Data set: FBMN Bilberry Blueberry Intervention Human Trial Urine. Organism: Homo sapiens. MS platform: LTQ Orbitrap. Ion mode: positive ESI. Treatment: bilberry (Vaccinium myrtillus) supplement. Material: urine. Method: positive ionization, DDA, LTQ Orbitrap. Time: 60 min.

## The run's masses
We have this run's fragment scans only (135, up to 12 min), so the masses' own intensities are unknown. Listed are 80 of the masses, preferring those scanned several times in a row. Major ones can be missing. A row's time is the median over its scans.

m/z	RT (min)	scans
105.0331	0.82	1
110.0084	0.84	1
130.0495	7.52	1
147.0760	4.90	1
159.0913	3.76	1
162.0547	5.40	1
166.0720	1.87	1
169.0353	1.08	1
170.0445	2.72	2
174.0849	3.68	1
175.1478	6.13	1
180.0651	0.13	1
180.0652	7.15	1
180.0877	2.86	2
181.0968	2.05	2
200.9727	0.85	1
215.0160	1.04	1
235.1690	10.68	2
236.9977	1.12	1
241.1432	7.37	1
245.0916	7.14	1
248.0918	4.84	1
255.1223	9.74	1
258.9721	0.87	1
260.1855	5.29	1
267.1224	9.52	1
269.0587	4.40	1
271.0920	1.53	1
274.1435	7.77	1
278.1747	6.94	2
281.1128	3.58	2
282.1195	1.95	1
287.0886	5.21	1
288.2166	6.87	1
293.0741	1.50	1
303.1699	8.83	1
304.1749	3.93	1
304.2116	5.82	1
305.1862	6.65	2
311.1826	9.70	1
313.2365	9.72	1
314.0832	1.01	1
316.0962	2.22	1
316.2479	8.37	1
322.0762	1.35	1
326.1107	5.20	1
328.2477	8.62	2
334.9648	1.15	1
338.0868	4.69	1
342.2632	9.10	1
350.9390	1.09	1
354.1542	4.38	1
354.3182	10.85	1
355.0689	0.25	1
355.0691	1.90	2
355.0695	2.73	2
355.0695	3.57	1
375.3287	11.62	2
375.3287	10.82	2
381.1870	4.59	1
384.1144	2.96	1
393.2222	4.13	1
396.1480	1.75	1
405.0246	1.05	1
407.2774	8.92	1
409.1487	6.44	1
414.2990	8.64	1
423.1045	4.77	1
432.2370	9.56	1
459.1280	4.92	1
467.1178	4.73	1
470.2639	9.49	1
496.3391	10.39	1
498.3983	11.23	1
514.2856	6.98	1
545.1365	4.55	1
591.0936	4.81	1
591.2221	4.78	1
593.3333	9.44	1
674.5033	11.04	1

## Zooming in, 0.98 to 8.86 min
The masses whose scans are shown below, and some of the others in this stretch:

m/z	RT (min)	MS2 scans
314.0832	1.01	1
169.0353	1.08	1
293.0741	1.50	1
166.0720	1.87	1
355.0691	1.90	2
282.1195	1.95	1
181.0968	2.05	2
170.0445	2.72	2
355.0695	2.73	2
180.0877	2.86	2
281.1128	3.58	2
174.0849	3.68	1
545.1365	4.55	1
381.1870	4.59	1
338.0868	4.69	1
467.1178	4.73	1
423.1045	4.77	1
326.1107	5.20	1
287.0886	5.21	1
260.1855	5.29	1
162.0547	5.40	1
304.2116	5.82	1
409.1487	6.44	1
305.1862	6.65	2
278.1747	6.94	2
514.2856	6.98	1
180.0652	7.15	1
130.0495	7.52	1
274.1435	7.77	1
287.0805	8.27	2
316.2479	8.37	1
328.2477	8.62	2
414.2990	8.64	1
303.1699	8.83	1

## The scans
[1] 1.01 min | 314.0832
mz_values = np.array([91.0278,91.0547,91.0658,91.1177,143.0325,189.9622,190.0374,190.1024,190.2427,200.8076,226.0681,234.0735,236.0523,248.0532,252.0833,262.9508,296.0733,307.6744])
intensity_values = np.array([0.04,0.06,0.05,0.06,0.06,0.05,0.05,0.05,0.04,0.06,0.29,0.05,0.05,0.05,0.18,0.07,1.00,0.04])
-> Likely formula C11H17NO8 ([M+Na]+, ion C11H17NNaO8+). Confidence 0.91.
Candidates for C11H17NO8 [M+Na]+, with the chance of each:
5-N-Acetyl-2-deoxy-2,3-didehydro-neuraminic acid, CC(=O)NC1C(O)C=C(C(=O)O)OC1C(O)C(O)CO 0.44
CC(=O)NC1C2CC(O)(OC1C(O)C(O)CO)C(=O)O2 0.07
CC(=O)NC(C1C=C(O)C(=O)O1)C(O)C(O)C(O)CO 0.06
CC(=O)NC1C(O)CC2(OC2=O)OC1C(O)C(O)CO 0.05
other 0.38
Fragment ions:
91.0547: C7H7+
226.0681: C8H13NNaO5+ loss of C3H4O3
234.0735: C10H13NNaO4+ loss of CH4O4
236.0523: C9H11NNaO5+ loss of C2H6O3
252.0833: C10H15NNaO5+ loss of CH2O3
296.0733: C11H15NNaO7+ loss of H2O

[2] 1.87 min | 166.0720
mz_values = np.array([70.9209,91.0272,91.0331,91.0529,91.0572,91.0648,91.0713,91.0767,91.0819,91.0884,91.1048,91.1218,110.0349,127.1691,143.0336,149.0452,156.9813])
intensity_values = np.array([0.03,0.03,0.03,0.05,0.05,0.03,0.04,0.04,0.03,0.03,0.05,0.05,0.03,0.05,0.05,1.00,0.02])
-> Likely formula C6H7N5O ([M+H]+, ion C6H8N5O+). Confidence 0.91.
Candidates for C6H7N5O [M+H]+, with the chance of each:
O6-MeG, COc1nc(N)nc2nc[nH]c12 0.44
other 0.56
Fragment ions:
149.0452: C6H5N4O+ loss of NH3

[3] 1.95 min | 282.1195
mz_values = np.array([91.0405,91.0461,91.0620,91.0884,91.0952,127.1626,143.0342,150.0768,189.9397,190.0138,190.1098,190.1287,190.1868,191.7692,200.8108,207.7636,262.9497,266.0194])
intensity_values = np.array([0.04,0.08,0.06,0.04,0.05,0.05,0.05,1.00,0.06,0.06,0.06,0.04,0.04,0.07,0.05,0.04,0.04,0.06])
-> Ion formula probably C11H16N5O4+. Confidence 0.85.
Fragment ions:
150.0768: C6H8N5+ loss of C5H8O4

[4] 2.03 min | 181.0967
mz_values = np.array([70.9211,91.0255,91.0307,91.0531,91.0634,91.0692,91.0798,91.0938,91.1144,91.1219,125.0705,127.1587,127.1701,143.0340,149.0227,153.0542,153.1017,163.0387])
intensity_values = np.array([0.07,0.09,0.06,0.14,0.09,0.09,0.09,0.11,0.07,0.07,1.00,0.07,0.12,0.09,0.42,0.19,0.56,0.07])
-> Composition C9H13N2O2+; not identified further. A better scan would help confirm this. Confidence 0.93.
Fragment ions:
91.0531: C7H7+ loss of C2H6N2O2
125.0705: C6H9N2O+ loss of C3H4O
153.1017: C8H13N2O+ loss of CO

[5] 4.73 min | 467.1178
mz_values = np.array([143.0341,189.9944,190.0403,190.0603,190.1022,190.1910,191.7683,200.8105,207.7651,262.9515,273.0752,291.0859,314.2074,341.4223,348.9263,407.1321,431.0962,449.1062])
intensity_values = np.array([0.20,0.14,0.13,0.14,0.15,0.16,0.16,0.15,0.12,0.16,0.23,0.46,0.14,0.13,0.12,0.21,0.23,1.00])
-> Composition C21H23O12+; not identified further. Confidence 0.95.
Fragment ions:
273.0752: C15H13O5+ loss of C6H10O7
291.0859: C15H15O6+ loss of C6H8O6
431.0962: C21H19O10+ loss of 2 H2O
449.1062: C21H21O11+ loss of H2O

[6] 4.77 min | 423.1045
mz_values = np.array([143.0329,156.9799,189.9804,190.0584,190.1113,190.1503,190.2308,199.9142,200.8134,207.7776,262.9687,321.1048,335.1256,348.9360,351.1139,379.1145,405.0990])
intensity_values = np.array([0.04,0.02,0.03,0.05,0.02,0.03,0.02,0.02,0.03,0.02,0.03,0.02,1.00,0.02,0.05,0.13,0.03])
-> Composition C21H20NaO8+; not identified further. Confidence 0.93.
Fragment ions:
335.1256: C19H20NaO4+ loss of C2O4
379.1145: C20H20NaO6+ loss of CO2

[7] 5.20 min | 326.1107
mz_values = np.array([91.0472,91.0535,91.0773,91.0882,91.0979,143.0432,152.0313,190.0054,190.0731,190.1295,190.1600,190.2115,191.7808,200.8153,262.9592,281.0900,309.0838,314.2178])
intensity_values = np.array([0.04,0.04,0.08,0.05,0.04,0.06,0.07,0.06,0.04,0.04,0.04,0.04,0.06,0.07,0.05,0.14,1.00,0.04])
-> Likely formula C15H17N3O4 ([M+Na]+, ion C15H17N3NaO4+). Confidence 0.91. Class: Carboxylic acids and derivatives. This ion alone may not settle the call.
Fragment ions:
91.0535: C7H7+
152.0313: C5H7NNaO3+ loss of C10H10N2O
281.0900: C14H14N2NaO3+ loss of CH3NO
309.0838: C15H14N2NaO4+ loss of NH3

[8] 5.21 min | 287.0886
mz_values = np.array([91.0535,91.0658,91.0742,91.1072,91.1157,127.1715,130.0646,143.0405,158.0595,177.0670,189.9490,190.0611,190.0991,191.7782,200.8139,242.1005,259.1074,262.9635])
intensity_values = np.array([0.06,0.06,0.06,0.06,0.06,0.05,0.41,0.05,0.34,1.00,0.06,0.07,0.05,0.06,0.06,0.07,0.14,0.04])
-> No annotation.

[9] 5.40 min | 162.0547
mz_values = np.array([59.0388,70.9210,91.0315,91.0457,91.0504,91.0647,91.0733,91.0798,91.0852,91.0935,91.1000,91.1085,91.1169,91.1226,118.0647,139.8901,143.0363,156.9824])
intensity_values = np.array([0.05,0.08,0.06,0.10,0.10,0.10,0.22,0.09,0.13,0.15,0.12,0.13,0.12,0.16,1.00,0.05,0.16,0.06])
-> Likely formula C9H7NO2 ([M+H]+, ion C9H8NO2+). Confidence 0.94.
Candidates for C9H7NO2 [M+H]+, with the chance of each:
Indole-3-carboxylic acid, O=C(O)c1c[nH]c2ccccc12 0.30
Indole-5-carboxylic acid, O=C(O)c1ccc2[nH]ccc2c1 0.03
other 0.67
Fragment ions:
118.0647: C8H8N+ loss of CO2

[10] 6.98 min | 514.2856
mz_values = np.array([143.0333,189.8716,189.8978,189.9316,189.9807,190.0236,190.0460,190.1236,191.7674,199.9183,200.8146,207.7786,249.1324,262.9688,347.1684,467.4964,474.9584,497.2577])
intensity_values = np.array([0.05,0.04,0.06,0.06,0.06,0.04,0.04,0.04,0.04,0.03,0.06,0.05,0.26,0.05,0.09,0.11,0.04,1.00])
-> Losses from the precursor: NH3 to 497.2577.

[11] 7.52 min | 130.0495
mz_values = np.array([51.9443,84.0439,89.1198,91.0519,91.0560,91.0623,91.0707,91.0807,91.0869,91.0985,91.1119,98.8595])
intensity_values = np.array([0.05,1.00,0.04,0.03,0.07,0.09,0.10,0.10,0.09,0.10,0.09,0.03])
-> Composition C5H8NO3+; not identified further. A better scan would help confirm this. Confidence 0.91.
Fragment ions:
84.0439: C4H6NO+ loss of CH2O2

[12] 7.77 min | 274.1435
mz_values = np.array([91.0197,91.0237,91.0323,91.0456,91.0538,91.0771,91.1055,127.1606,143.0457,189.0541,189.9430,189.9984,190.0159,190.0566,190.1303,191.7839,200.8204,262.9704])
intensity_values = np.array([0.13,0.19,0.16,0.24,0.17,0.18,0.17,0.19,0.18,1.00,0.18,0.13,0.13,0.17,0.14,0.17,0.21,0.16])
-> Composition C16H20NO3+; not identified further. Much of the strong signal is not assigned to this ion.

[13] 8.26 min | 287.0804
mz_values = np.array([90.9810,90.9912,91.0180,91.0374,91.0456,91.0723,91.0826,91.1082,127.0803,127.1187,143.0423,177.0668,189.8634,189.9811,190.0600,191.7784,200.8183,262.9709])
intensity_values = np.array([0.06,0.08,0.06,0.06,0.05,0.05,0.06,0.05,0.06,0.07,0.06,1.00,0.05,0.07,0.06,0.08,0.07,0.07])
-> Likely formula C9H20O6P2 ([M+H]+, ion C9H21O6P2+). Confidence 0.74.
Candidates for C9H20O6P2 [M+H]+, with the chance of each:
CCC1(COP(C)(=O)OC)COP(C)(=O)OC1 0.38
other 0.62
Fragment ions:
177.0668: C7H14O3P+ loss of C2H7O3P

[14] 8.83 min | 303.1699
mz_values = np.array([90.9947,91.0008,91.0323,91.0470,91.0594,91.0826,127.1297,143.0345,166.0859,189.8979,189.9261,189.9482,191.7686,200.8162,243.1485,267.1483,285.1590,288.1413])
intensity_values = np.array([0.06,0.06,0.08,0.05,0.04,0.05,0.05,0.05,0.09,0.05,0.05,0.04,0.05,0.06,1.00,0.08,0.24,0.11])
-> Likely formula C17H22N2O3 ([M+H]+, ion C17H23N2O3+). Confidence 0.94.
Fragment ions:
166.0859: C9H12NO2+ loss of C8H11NO
243.1485: C15H19N2O+ loss of C2H4O2
267.1483: C17H19N2O+ loss of 2 H2O
285.1590: C17H21N2O2+ loss of H2O

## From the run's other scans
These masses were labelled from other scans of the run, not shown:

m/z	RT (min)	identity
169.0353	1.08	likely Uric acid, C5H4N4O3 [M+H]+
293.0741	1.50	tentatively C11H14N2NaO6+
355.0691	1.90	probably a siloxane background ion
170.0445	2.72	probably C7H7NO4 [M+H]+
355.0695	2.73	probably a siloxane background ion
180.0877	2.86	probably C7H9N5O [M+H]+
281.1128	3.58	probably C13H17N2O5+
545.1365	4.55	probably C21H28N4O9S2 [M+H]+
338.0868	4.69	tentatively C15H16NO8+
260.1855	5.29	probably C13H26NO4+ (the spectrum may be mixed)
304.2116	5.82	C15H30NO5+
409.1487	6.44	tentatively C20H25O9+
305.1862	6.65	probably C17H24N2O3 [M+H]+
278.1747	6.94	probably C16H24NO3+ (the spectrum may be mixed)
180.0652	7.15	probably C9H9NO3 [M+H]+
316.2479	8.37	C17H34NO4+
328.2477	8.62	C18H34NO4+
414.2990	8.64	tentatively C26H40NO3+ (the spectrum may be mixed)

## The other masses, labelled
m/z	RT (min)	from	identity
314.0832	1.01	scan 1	probably C11H17NO8 [M+Na]+
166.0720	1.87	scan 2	probably C6H7N5O [M+H]+
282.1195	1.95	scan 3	tentatively C11H16N5O4+
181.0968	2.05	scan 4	probably C9H13N2O2+
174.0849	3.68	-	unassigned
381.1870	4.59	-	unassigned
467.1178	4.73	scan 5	C21H23O12+
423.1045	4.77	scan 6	C21H20NaO8+
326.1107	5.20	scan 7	probably C15H17N3O4 [M+Na]+
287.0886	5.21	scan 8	unassigned
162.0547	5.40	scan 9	probably C9H7NO2 [M+H]+
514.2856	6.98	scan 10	unassigned
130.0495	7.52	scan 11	probably C5H8NO3+
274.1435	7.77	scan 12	probably C16H20NO3+ (the spectrum may be mixed)
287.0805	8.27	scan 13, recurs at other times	probably C9H20O6P2 [M+H]+ (perhaps background, or a peak's tail)
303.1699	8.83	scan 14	probably C17H22N2O3 [M+H]+